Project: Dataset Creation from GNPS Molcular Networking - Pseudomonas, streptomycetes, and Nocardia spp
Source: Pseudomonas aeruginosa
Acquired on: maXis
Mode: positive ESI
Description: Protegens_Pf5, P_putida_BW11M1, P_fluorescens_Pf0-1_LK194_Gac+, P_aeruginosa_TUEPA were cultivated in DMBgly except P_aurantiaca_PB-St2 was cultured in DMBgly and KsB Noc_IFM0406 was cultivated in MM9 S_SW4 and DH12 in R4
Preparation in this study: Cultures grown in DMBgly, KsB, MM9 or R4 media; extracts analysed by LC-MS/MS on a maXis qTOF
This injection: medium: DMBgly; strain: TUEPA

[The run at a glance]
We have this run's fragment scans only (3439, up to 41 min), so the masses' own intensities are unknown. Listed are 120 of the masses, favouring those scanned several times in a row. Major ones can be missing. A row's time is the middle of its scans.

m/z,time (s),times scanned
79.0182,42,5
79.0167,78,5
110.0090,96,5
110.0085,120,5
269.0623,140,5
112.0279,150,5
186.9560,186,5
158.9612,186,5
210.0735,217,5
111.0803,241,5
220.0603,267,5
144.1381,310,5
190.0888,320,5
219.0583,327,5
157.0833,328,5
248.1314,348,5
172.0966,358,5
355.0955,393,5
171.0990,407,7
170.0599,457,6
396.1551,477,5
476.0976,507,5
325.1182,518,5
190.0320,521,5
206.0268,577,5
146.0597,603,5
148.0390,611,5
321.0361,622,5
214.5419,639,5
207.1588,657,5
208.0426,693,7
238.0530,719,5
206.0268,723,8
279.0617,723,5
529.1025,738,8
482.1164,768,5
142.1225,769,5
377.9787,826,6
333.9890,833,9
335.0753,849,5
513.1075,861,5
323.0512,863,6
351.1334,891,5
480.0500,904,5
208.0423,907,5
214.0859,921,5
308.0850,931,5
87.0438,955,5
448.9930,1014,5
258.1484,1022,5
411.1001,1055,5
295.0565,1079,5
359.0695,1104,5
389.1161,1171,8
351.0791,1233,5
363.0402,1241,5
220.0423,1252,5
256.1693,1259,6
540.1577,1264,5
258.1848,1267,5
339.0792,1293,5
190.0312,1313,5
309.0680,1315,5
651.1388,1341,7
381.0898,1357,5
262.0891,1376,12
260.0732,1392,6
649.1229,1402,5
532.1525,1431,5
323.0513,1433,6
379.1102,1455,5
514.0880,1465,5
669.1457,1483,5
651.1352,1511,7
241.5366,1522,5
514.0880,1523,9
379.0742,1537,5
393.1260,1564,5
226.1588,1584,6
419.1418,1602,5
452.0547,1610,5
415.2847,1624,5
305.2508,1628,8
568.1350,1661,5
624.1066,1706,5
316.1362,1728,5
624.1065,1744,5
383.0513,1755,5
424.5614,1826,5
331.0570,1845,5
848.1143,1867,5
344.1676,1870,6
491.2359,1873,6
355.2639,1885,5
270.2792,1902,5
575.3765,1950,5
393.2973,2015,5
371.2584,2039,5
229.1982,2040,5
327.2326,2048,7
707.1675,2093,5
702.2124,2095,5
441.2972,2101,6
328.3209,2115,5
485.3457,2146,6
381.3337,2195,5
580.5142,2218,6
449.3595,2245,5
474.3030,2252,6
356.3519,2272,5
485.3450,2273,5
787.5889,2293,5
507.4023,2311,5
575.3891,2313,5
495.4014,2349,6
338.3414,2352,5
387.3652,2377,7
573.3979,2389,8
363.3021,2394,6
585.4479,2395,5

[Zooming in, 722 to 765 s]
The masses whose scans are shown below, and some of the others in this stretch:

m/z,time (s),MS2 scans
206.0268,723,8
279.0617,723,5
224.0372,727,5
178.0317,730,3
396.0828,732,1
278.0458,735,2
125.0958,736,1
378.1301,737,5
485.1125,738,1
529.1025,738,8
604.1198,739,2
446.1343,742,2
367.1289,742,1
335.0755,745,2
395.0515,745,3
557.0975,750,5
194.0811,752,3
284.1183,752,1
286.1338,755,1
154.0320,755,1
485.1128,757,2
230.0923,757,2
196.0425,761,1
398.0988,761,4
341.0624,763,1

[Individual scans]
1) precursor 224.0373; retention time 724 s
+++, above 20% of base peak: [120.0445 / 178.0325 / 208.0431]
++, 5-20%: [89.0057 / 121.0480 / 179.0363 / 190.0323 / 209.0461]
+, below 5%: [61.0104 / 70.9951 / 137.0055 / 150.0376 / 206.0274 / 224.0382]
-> Tentatively Dihydroaeruginoic acid, O=C(O)C1CSC(c2ccccc2O)=N1 or a related isomer (C10H9NO3S, [M+H]+).
Assigned peaks:
  m/z 89.0057 C3H5OS+
  m/z 120.0445 C7H6NO+
  m/z 178.0325 C9H8NOS+
  m/z 224.0382 precursor
Ranked candidates for C10H9NO3S [M+H]+:
  Dihydroaeruginoic acid, O=C(O)C1CSC(c2ccccc2O)=N1 (0.31)
  O=C(O)C1CSC(c2ccc(O)cc2)=N1 (0.04)
  none of these (0.65)

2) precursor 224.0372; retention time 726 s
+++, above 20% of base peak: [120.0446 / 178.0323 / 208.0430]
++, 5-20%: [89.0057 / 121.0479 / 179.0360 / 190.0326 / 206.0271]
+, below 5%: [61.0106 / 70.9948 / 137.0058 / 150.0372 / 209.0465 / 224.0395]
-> Tentatively Dihydroaeruginoic acid, O=C(O)C1CSC(c2ccccc2O)=N1 or a related isomer (C10H9NO3S, [M+H]+).
Assigned peaks:
  m/z 89.0057 C3H5OS+
  m/z 120.0446 C7H6NO+
  m/z 178.0323 C9H8NOS+
  m/z 206.0271 C10H8NO2S+
  m/z 224.0395 precursor
Ranked candidates for C10H9NO3S [M+H]+:
  Dihydroaeruginoic acid, O=C(O)C1CSC(c2ccccc2O)=N1 (0.31)
  O=C(O)C1CSC(c2ccc(O)cc2)=N1 (0.04)
  none of these (0.65)

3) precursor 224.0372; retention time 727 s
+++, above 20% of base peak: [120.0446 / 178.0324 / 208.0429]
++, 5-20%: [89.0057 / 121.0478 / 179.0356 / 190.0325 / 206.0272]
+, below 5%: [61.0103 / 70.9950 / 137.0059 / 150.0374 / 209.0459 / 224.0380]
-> Tentatively Dihydroaeruginoic acid, O=C(O)C1CSC(c2ccccc2O)=N1 or a related isomer (C10H9NO3S, [M+H]+).
Assigned peaks:
  m/z 89.0057 C3H5OS+
  m/z 120.0446 C7H6NO+
  m/z 178.0324 C9H8NOS+
  m/z 206.0272 C10H8NO2S+
  m/z 224.0380 precursor
Ranked candidates for C10H9NO3S [M+H]+:
  Dihydroaeruginoic acid, O=C(O)C1CSC(c2ccccc2O)=N1 (0.30)
  O=C(O)C1CSC(c2ccc(O)cc2)=N1 (0.04)
  none of these (0.66)

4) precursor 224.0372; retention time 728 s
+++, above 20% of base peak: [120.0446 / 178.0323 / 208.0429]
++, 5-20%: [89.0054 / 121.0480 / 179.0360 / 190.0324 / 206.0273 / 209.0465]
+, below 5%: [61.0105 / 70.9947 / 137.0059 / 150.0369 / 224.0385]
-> Tentatively Dihydroaeruginoic acid, O=C(O)C1CSC(c2ccccc2O)=N1 or a related isomer (C10H9NO3S, [M+H]+).
Assigned peaks:
  m/z 89.0054 C3H5OS+
  m/z 120.0446 C7H6NO+
  m/z 178.0323 C9H8NOS+
  m/z 206.0273 C10H8NO2S+
  m/z 224.0385 precursor
Ranked candidates for C10H9NO3S [M+H]+:
  Dihydroaeruginoic acid, O=C(O)C1CSC(c2ccccc2O)=N1 (0.30)
  O=C(O)C1CSC(c2ccc(O)cc2)=N1 (0.04)
  none of these (0.66)

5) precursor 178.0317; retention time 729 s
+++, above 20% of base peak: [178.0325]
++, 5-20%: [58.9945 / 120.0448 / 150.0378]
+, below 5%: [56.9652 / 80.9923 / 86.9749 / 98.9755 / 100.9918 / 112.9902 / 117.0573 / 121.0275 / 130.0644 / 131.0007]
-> Likely formula C9H7NOS ([M+H]+, ion C9H8NOS+).
Assigned peaks:
  m/z 58.9945 C2H3S+
  m/z 117.0573 C8H7N+•
  m/z 120.0448 C7H6NO+
  m/z 130.0644 C9H8N+
  m/z 150.0378 C8H8NS+
  m/z 178.0325 precursor
Ranked candidates for C9H7NOS [M+H]+:
  4-(1,3-thiazol-2-yl)phenol, Oc1ccc(-c2nccs2)cc1 (0.10)
  2-(1,3-thiazol-2-yl)phenol, Oc1ccccc1-c1nccs1 (0.10)
  none of these (0.80)

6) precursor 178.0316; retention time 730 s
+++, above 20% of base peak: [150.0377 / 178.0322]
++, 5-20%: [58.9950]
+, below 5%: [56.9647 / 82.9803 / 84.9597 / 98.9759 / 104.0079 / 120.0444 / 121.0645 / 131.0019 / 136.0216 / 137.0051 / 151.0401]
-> Likely formula C9H7NOS ([M+H]+, ion C9H8NOS+).
Assigned peaks:
  m/z 58.9950 C2H3S+
  m/z 120.0444 C7H6NO+
  m/z 136.0216 C7H6NS+
  m/z 137.0051 C7H5OS+
  m/z 150.0377 C8H8NS+
  m/z 178.0322 precursor

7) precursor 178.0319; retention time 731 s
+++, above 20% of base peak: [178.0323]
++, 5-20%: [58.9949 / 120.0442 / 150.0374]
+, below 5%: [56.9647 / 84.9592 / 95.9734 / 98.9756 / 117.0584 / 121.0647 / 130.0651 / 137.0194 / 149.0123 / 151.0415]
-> Composition C9H8NOS+; not identified further. Possibly formed in the source.
Assigned peaks:
  m/z 58.9949 C2H3S+
  m/z 117.0584 C8H7N+•
  m/z 120.0442 C7H6NO+
  m/z 130.0651 C9H8N+
  m/z 150.0374 C8H8NS+
  m/z 178.0323 precursor

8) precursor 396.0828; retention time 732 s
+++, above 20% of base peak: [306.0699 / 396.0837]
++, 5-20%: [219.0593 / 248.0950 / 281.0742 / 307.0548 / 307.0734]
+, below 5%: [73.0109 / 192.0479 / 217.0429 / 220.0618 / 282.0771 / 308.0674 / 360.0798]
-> Ranked ion formulas (unconfirmed): C14H19N3NaO7S+ 0.27. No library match.

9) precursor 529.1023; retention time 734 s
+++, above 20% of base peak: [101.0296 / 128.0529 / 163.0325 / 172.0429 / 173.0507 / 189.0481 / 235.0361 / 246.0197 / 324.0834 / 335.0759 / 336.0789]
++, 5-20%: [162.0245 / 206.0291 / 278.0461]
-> No formula scored well. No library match.

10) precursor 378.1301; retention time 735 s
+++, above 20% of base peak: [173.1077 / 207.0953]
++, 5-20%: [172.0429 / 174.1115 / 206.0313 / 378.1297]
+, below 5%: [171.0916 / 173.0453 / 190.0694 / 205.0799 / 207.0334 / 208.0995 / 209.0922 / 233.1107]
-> Best ion formula, uncertain: C18H24N3O2S2+.
Assigned peaks:
  m/z 171.0916 C11H11N2+
  m/z 172.0429 C7H10NO2S+
  m/z 173.1077 C11H13N2+
  m/z 206.0313 C7H12NO2S2+
  m/z 207.0953 C11H15N2S+
  m/z 378.1297 precursor

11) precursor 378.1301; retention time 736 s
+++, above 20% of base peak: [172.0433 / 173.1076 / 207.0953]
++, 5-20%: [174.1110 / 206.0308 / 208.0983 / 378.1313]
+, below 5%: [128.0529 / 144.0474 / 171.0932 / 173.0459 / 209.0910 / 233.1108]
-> Best ion formula, uncertain: C18H24N3O2S2+.
Assigned peaks:
  m/z 172.0433 C7H10NO2S+
  m/z 173.1076 C11H13N2+
  m/z 206.0308 C7H12NO2S2+
  m/z 207.0953 C11H15N2S+
  m/z 378.1313 precursor

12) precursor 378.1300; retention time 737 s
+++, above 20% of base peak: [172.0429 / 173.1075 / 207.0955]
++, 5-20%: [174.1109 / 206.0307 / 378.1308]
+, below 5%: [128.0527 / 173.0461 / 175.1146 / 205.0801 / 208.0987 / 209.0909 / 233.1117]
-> Best ion formula, uncertain: C18H24N3O2S2+.
Assigned peaks:
  m/z 172.0429 C7H10NO2S+
  m/z 173.1075 C11H13N2+
  m/z 206.0307 C7H12NO2S2+
  m/z 207.0955 C11H15N2S+
  m/z 378.1308 precursor

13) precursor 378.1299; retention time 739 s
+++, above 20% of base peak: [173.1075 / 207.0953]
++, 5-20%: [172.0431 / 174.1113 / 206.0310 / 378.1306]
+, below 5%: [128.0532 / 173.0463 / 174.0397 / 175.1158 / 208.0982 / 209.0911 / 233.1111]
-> Best ion formula, uncertain: C18H24N3O2S2+.
Assigned peaks:
  m/z 172.0431 C7H10NO2S+
  m/z 173.1075 C11H13N2+
  m/z 206.0310 C7H12NO2S2+
  m/z 207.0953 C11H15N2S+
  m/z 378.1306 precursor

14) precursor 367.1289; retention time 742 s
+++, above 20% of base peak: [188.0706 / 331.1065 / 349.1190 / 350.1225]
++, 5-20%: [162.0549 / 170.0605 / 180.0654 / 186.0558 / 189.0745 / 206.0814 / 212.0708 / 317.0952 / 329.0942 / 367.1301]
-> Best ion formula, uncertain: C20H19N2O5+.
Assigned peaks:
  m/z 162.0549 C9H8NO2+
  m/z 170.0605 C11H8NO+
  m/z 180.0654 C9H10NO3+
  m/z 186.0558 C11H8NO2+
  m/z 188.0706 C11H10NO2+
  m/z 206.0814 C11H12NO3+
  m/z 212.0708 C13H10NO2+
  m/z 349.1190 C20H17N2O4+
  m/z 367.1301 precursor

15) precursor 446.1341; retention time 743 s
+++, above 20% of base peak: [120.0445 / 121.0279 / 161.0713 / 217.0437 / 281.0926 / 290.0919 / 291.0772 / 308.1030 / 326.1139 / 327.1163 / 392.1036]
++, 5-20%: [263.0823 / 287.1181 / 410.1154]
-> Best ion formula, uncertain: C24H20N3O6+.
Assigned peaks:
  m/z 120.0445 C7H6NO+
  m/z 121.0279 C7H5O2+
  m/z 161.0713 C9H9N2O+
  m/z 263.0823 C16H11N2O2+
  m/z 281.0926 C16H13N2O3+
  m/z 287.1181 C19H15N2O+
  m/z 290.0919 C17H12N3O2+
  m/z 291.0772 C17H11N2O3+
  m/z 308.1030 C17H14N3O3+
  m/z 326.1139 C17H16N3O4+
  m/z 392.1036 C24H14N3O3+
  m/z 410.1154 C24H16N3O4+

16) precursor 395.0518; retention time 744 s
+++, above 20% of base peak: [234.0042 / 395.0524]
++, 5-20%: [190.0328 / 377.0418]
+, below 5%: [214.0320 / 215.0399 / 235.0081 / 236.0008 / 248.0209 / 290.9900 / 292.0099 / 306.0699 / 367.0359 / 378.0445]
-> Best ion formula, uncertain: C20H15N2O3S2+.
Assigned peaks:
  m/z 214.0320 C12H8NOS+
  m/z 234.0042 C11H8NOS2+
  m/z 248.0209 C12H10NOS2+
  m/z 290.9900 C12H7N2O3S2+
  m/z 292.0099 C13H10NO3S2+
  m/z 377.0418 C20H13N2O2S2+
  m/z 395.0524 precursor

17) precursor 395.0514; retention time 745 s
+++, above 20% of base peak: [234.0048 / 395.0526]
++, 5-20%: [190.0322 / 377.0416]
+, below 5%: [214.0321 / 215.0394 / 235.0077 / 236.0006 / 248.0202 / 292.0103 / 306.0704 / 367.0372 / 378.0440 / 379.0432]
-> Best ion formula, uncertain: C20H15N2O3S2+.
Assigned peaks:
  m/z 214.0321 C12H8NOS+
  m/z 234.0048 C11H8NOS2+
  m/z 248.0202 C12H10NOS2+
  m/z 292.0103 C13H10NO3S2+
  m/z 377.0416 C20H13N2O2S2+
  m/z 395.0526 precursor

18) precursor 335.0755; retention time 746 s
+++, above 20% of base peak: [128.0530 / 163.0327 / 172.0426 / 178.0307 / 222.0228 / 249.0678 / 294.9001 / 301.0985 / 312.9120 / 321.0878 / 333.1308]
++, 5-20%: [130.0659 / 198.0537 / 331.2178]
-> Fragments with one fitting formula: 130.0659 C9H8N+. Often a marker: 130.0659 (indole methylene); isomers are possible. No formula scored well. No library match.

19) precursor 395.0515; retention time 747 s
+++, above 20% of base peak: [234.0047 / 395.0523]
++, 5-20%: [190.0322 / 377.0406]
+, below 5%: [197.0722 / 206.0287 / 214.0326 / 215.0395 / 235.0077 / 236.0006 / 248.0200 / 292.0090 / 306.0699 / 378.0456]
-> Best ion formula, uncertain: C20H15N2O3S2+.
Assigned peaks:
  m/z 214.0326 C12H8NOS+
  m/z 234.0047 C11H8NOS2+
  m/z 248.0200 C12H10NOS2+
  m/z 377.0406 C20H13N2O2S2+
  m/z 395.0523 precursor

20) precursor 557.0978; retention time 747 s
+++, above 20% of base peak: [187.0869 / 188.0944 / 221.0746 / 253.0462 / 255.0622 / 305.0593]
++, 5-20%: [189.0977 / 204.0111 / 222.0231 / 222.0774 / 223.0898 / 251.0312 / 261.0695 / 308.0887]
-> No formula scored well. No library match.

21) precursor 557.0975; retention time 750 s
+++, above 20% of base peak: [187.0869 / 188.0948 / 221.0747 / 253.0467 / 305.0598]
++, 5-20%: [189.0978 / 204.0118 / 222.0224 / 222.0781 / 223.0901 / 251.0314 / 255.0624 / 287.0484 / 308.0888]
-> No formula scored well. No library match.

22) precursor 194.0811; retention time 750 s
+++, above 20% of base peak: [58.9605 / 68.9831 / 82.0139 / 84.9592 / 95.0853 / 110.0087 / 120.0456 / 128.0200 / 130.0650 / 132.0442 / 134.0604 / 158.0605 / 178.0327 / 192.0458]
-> Likely formula C10H11NO3 ([M+H]+, ion C10H12NO3+). Some main peaks are unassigned, so the spectrum may be mixed.

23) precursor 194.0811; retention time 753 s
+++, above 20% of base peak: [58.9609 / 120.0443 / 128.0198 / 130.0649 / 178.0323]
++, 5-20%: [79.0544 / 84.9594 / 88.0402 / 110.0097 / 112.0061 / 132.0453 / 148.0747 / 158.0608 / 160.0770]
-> Best ion formula, uncertain: C10H12NO3+. This scan alone may not settle the call. Some main peaks are unassigned, so the spectrum may be mixed.

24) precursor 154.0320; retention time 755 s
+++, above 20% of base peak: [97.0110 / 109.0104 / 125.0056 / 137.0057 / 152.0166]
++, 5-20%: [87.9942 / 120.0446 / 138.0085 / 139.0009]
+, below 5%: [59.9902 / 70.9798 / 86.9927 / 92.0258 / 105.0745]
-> Composition C7H8NOS+; not identified further.
Assigned peaks:
  m/z 59.9902 CH2NS+
  m/z 97.0110 C5H5S+
  m/z 109.0104 C6H5S+
  m/z 120.0446 C7H6NO+
  m/z 125.0056 C6H5OS+
  m/z 137.0057 C7H5OS+

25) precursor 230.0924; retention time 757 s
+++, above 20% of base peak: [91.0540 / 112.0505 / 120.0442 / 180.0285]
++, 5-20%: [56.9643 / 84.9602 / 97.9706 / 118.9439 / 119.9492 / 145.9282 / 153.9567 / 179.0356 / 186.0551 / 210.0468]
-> Best ion formula, uncertain: C12H12N3O2+.
Assigned peaks:
  m/z 91.0540 C7H7+
  m/z 112.0505 C4H6N3O+
  m/z 120.0442 C7H6NO+
  m/z 186.0551 C11H8NO2+

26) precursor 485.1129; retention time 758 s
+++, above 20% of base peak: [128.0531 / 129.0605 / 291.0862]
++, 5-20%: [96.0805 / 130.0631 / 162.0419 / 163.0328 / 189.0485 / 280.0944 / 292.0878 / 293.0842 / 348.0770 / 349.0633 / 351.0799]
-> Fragments with one fitting formula: 96.0805 C6H10N+. No formula scored well. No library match.

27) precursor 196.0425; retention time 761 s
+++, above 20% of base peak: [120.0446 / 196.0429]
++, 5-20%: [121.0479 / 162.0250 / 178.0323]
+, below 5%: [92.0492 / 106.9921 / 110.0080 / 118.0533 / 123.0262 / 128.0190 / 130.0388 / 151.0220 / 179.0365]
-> Composition C9H10NO2S+; not identified further.
Assigned peaks:
  m/z 120.0446 C7H6NO+
  m/z 178.0323 C9H8NOS+
  m/z 196.0429 precursor

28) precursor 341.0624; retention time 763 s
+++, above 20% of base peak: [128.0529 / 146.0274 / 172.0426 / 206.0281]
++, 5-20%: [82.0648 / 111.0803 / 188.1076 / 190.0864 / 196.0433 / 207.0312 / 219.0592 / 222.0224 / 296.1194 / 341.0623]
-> Fragments with one fitting formula: 111.0803 C7H11O+, 82.0648 C5H8N+. No formula scored well. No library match.

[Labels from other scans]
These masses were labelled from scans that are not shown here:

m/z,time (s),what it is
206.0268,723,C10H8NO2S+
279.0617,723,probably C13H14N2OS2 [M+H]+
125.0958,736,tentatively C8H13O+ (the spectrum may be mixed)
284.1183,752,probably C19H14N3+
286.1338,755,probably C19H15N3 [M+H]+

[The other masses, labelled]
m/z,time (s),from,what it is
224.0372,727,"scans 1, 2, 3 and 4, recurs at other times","tentatively Dihydroaeruginoic acid or an isomer, C10H9NO3S [M+H]+ (perhaps background, or a peak's tail)"
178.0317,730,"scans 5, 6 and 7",probably C9H7NOS [M+H]+
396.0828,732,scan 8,unlabelled
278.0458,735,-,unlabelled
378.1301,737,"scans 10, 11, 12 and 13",tentatively C18H24N3O2S2+
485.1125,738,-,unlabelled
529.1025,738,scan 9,unlabelled
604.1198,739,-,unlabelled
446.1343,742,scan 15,tentatively C24H20N3O6+
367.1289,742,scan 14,tentatively C20H19N2O5+
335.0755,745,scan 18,unlabelled
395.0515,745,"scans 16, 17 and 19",tentatively C20H15N2O3S2+
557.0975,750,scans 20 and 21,unlabelled
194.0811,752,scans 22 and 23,probably C10H11NO3 [M+H]+ (the spectrum may be mixed)
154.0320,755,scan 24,C7H8NOS+
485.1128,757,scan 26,unlabelled
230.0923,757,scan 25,tentatively C12H12N3O2+
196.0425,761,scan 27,C9H10NO2S+
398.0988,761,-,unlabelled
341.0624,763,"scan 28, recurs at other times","unlabelled (perhaps background, or a peak's tail)"